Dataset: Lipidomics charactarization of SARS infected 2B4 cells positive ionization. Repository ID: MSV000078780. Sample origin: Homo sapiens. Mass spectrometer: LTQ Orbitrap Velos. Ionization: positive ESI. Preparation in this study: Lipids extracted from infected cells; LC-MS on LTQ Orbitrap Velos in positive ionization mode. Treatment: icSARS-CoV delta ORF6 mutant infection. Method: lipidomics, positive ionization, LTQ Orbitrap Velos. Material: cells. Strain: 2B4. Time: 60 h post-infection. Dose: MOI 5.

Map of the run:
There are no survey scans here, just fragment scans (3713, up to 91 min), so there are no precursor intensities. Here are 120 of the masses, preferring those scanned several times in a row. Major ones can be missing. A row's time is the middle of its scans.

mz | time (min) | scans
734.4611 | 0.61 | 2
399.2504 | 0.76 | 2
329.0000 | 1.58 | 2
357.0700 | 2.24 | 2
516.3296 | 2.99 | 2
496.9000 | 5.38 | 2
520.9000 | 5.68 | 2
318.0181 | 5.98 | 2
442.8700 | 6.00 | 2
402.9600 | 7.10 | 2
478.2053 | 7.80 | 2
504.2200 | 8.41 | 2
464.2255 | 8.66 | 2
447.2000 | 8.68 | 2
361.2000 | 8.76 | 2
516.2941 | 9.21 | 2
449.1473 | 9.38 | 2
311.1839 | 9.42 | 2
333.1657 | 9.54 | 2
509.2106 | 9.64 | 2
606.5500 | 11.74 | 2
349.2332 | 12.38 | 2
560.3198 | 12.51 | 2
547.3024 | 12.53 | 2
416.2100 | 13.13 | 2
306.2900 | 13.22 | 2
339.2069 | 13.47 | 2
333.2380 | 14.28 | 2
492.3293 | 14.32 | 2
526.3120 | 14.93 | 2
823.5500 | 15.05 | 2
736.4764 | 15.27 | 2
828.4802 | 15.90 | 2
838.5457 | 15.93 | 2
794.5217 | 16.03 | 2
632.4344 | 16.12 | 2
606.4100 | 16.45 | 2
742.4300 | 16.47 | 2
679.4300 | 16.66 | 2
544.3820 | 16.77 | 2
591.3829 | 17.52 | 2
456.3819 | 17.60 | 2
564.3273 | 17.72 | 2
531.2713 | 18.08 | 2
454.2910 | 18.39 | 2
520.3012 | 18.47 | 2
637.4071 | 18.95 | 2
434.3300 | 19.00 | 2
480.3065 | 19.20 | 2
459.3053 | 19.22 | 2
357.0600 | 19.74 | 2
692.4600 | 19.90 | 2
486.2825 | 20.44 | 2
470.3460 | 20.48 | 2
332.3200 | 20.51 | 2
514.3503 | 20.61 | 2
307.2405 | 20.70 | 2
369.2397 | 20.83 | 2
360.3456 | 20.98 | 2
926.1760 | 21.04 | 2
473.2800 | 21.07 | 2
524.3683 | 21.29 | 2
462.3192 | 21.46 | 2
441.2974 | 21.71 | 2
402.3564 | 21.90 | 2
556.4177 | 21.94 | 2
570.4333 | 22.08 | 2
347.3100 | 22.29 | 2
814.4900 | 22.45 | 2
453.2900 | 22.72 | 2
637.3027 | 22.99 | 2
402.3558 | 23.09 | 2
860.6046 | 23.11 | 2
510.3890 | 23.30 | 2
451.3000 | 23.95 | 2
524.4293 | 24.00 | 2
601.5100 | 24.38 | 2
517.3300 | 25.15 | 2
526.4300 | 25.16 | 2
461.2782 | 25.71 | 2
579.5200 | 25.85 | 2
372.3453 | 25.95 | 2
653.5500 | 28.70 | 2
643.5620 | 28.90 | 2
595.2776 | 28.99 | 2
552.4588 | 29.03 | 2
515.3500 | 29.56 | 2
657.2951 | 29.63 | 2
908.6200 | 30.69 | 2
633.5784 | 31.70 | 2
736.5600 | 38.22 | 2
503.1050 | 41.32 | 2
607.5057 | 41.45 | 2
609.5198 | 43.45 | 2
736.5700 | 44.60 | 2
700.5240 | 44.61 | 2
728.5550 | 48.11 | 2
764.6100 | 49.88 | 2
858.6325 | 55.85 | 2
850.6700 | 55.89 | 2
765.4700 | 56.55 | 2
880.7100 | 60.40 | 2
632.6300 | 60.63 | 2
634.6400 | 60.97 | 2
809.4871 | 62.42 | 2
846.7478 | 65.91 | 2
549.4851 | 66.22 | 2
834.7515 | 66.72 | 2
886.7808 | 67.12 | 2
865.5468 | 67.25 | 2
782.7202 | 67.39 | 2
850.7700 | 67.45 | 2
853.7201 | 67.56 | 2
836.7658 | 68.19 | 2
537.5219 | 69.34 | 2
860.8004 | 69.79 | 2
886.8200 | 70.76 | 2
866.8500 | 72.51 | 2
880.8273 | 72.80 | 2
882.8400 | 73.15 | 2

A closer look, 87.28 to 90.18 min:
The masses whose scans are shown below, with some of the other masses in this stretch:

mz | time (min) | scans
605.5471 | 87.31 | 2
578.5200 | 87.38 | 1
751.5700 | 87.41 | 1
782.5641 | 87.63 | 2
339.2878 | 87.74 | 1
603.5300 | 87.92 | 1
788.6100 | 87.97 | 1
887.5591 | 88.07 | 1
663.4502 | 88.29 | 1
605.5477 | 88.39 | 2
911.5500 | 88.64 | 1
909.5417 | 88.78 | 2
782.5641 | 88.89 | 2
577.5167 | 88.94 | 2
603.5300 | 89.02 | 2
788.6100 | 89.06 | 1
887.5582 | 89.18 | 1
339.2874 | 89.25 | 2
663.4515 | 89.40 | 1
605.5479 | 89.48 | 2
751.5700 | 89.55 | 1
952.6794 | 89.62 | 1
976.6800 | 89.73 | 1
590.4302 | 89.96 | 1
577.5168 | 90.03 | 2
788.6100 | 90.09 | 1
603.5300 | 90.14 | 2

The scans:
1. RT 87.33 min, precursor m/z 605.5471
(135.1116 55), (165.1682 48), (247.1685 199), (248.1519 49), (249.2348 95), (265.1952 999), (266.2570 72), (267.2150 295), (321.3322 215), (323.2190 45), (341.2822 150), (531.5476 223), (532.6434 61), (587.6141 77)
Best ion formula, uncertain: C39H73O4+.

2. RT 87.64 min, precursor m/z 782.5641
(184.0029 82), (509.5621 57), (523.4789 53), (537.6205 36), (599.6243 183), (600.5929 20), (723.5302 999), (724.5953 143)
Tentatively the lipid PC 34:1 (C42H82NO8P, [M+Na]+). A better scan would help confirm this.
Annotated peaks:
- m/z 723.5302 C42H76O7P+
- m/z 509.5621 C35H73O+

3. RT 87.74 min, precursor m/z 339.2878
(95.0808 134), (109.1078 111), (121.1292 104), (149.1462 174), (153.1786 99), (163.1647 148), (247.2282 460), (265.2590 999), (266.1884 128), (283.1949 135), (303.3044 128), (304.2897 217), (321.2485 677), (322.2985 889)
The ion is C21H39O3+. A better scan would help confirm this. Much of the strong signal is not assigned to this ion.

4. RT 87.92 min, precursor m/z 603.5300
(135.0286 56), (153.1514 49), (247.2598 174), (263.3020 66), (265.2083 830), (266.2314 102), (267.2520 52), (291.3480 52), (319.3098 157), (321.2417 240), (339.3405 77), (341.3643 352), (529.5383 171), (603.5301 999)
Best ion formula, uncertain: C39H71O4+. A better scan would help confirm this.

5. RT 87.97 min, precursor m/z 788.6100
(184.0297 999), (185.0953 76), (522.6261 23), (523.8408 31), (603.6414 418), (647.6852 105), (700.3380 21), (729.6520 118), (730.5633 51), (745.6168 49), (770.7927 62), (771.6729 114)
Best ion formula, uncertain: C44H87NO8P+. A better scan would help confirm this.
Annotated peaks:
- m/z 603.6414 C42H83O+
- m/z 185.0953 C13H13O+

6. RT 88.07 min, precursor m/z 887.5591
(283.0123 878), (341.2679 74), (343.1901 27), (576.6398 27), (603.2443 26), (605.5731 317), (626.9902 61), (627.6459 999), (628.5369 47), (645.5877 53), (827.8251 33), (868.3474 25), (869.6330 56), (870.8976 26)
Best ion formula, uncertain: C45H85NaO13P+.
Annotated peaks:
- m/z 341.2679 C20H37O4+

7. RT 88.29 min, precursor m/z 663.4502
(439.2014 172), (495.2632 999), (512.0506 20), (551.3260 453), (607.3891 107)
Likely Tris(2,4-di-tert-butylphenyl)phosphate, CC(C)(C)c1ccc(OP(=O)(Oc2ccc(C(C)(C)C)cc2C(C)(C)C)Oc2ccc(C(C)(C)C)cc2C(C)(C)C)c(C(C)(C)C)c1 or a close isomer (C42H63O4P, [M+H]+).
Ranked candidates for C42H63O4P [M+H]+:
- 0.43 Tris(2,4-di-tert-butylphenyl)phosphate, CC(C)(C)c1ccc(OP(=O)(Oc2ccc(C(C)(C)C)cc2C(C)(C)C)Oc2ccc(C(C)(C)C)cc2C(C)(C)C)c(C(C)(C)C)c1
- 0.04 tris(3,5-ditert-butylphenyl) phosphate, CC(C)(C)c1cc(OP(=O)(Oc2cc(C(C)(C)C)cc(C(C)(C)C)c2)Oc2cc(C(C)(C)C)cc(C(C)(C)C)c2)cc(C(C)(C)C)c1
- 0.53 not listed
Annotated peaks:
- m/z 607.3891 C38H56O4P+ loss of C4H8
- m/z 551.3260 C34H48O4P+
- m/z 495.2632 C30H40O4P+
- m/z 439.2014 C26H32O4P+

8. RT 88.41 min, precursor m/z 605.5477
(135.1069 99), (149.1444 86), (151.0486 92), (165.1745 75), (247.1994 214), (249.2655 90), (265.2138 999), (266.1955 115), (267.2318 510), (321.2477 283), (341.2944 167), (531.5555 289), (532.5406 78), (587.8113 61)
Best ion formula, uncertain: C39H73O4+.

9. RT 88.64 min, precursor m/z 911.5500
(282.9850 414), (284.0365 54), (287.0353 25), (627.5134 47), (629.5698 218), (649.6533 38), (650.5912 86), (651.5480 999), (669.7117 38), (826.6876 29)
Tentatively the lipid PI 40:7 (C49H81O13P, [M+H]+). What was isolated is the M+2 isotope of that ion.

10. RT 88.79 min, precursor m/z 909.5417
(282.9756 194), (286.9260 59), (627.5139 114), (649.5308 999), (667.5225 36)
Tentatively the lipid PI 38:4 (C47H83O13P, [M+Na]+).
Annotated peaks:
- m/z 627.5139 C35H72NaO7+

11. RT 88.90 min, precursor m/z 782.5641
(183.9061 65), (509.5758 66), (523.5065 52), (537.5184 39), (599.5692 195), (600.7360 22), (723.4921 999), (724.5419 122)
Tentatively the lipid PC 34:1 (C42H82NO8P, [M+Na]+).
Annotated peaks:
- m/z 723.4921 C39H73NaO8P+ loss of C3H9N
- m/z 599.5692 C39H76NaO2+
- m/z 523.5065 C34H67O3+

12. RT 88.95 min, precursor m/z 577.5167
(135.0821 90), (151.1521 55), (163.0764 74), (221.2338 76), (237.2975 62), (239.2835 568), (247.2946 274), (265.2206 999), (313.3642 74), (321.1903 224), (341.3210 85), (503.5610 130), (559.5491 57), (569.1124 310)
Best ion formula, uncertain: C37H69O4+. Much of the strong signal is not assigned to this ion.

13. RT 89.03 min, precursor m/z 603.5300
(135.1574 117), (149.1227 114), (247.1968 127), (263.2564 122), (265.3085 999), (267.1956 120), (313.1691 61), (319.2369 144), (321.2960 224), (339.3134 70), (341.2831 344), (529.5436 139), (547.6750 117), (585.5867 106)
Best ion formula, uncertain: C39H71O4+. A better scan would help confirm this. Much of the strong signal is not assigned to this ion.

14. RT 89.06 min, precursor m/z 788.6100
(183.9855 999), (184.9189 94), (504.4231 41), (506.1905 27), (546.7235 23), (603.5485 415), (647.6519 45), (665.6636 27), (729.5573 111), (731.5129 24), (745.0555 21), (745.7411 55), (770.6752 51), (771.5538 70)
Best ion formula, uncertain: C44H87NO8P+. A better scan would help confirm this. Much of the strong signal is not assigned to this ion.

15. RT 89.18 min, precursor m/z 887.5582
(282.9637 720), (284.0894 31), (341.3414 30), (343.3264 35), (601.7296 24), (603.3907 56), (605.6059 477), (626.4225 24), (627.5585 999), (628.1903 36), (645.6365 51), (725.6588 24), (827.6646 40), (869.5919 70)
Tentatively the lipid PI 36:1 (C45H85O13P, [M+Na]+). A better scan would help confirm this.

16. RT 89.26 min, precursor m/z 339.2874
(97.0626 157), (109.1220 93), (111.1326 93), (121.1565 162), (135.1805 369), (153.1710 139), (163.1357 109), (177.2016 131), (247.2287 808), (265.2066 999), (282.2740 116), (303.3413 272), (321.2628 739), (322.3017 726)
The ion is C21H39O3+. A better scan would help confirm this. Much of the strong signal is not assigned to this ion.

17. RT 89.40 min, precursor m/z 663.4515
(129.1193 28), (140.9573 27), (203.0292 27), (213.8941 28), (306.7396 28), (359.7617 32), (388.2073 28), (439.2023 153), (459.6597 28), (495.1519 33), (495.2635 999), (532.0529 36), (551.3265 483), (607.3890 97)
Likely Tris(2,4-di-tert-butylphenyl)phosphate, CC(C)(C)c1ccc(OP(=O)(Oc2ccc(C(C)(C)C)cc2C(C)(C)C)Oc2ccc(C(C)(C)C)cc2C(C)(C)C)c(C(C)(C)C)c1 or a close isomer (C42H63O4P, [M+H]+).
Ranked candidates for C42H63O4P [M+H]+:
- 0.43 Tris(2,4-di-tert-butylphenyl)phosphate, CC(C)(C)c1ccc(OP(=O)(Oc2ccc(C(C)(C)C)cc2C(C)(C)C)Oc2ccc(C(C)(C)C)cc2C(C)(C)C)c(C(C)(C)C)c1
- 0.04 tris(3,5-ditert-butylphenyl) phosphate, CC(C)(C)c1cc(OP(=O)(Oc2cc(C(C)(C)C)cc(C(C)(C)C)c2)Oc2cc(C(C)(C)C)cc(C(C)(C)C)c2)cc(C(C)(C)C)c1
- 0.53 not listed
Annotated peaks:
- m/z 607.3890 C38H56O4P+ loss of C4H8
- m/z 551.3265 C34H48O4P+
- m/z 495.2635 C30H40O4P+
- m/z 439.2023 C26H32O4P+

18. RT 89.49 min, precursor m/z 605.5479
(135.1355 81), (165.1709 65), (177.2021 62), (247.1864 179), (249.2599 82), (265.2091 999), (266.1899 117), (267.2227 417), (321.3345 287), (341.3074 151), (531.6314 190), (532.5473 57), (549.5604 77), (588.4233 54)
Best ion formula, uncertain: C39H73O4+.

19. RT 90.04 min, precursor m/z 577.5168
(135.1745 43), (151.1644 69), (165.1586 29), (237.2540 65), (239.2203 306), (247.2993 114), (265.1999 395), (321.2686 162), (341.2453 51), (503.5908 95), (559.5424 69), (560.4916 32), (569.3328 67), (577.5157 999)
The ion is C37H69O4+. A better scan would help confirm this.

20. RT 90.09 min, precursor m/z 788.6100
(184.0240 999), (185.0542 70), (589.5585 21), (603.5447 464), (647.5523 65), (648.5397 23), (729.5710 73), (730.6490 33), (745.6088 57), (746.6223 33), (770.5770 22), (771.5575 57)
Tentatively the lipid PC 36:1 (C44H86NO8P, [M+H]+). A better scan would help confirm this.
Annotated peaks:
- m/z 745.6088 C43H86O7P+ loss of HNCO
- m/z 647.5523 C41H76O3P+
- m/z 603.5447 C36H76O4P+
- m/z 184.0240 C7H6NO5+

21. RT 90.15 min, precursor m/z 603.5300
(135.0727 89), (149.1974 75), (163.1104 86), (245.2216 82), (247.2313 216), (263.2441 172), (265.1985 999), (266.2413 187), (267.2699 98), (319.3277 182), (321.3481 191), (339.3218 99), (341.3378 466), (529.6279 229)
The ion is C39H71O4+. A better scan would help confirm this. Much of the strong signal is not assigned to this ion.

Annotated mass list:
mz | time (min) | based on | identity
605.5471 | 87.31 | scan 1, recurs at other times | tentatively C39H73O4+ (perhaps background, or a peak's tail)
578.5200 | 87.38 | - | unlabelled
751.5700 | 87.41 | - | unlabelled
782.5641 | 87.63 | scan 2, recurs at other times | tentatively PC 34:1, C42H82NO8P [M+Na]+ (perhaps background, or a peak's tail)
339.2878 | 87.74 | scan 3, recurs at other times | probably C21H39O3+ (the spectrum may be mixed) (perhaps background, or a peak's tail)
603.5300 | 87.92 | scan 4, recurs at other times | tentatively C39H71O4+ (perhaps background, or a peak's tail)
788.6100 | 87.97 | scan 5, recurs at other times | tentatively C44H87NO8P+ (perhaps background, or a peak's tail)
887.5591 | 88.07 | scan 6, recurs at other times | tentatively C45H85NaO13P+ (perhaps background, or a peak's tail)
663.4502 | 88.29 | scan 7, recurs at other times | likely Tris(2,4-di-tert-butylphenyl)phosphate or an isomer, C42H63O4P [M+H]+, usually a lab contaminant (perhaps background, or a peak's tail)
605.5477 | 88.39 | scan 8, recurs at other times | tentatively C39H73O4+ (perhaps background, or a peak's tail)
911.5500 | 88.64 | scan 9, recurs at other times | perhaps an isotope peak of C49H82O13P+ (perhaps background, or a peak's tail)
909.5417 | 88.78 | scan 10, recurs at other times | tentatively PI 38:4, C47H83O13P [M+Na]+ (perhaps background, or a peak's tail)
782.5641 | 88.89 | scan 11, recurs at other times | tentatively PC 34:1, C42H82NO8P [M+Na]+ (perhaps background, or a peak's tail)
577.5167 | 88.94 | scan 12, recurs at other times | tentatively C37H69O4+ (the spectrum may be mixed) (perhaps background, or a peak's tail)
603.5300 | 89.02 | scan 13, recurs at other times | tentatively C39H71O4+ (the spectrum may be mixed) (perhaps background, or a peak's tail)
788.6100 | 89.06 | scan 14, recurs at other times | tentatively C44H87NO8P+ (the spectrum may be mixed) (perhaps background, or a peak's tail)
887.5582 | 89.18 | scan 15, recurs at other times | tentatively PI 36:1, C45H85O13P [M+Na]+ (perhaps background, or a peak's tail)
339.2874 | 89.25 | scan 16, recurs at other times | probably C21H39O3+ (the spectrum may be mixed) (perhaps background, or a peak's tail)
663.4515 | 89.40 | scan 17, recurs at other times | likely Tris(2,4-di-tert-butylphenyl)phosphate or an isomer, C42H63O4P [M+H]+, usually a lab contaminant (perhaps background, or a peak's tail)
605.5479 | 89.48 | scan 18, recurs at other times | tentatively C39H73O4+ (perhaps background, or a peak's tail)
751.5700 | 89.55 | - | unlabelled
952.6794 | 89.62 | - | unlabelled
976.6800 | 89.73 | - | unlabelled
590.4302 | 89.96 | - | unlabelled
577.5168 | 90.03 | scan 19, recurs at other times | probably C37H69O4+ (perhaps background, or a peak's tail)
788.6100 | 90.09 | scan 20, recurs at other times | tentatively PC 36:1, C44H86NO8P [M+H]+ (perhaps background, or a peak's tail)
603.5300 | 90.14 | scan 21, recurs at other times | probably C39H71O4+ (the spectrum may be mixed) (perhaps background, or a peak's tail)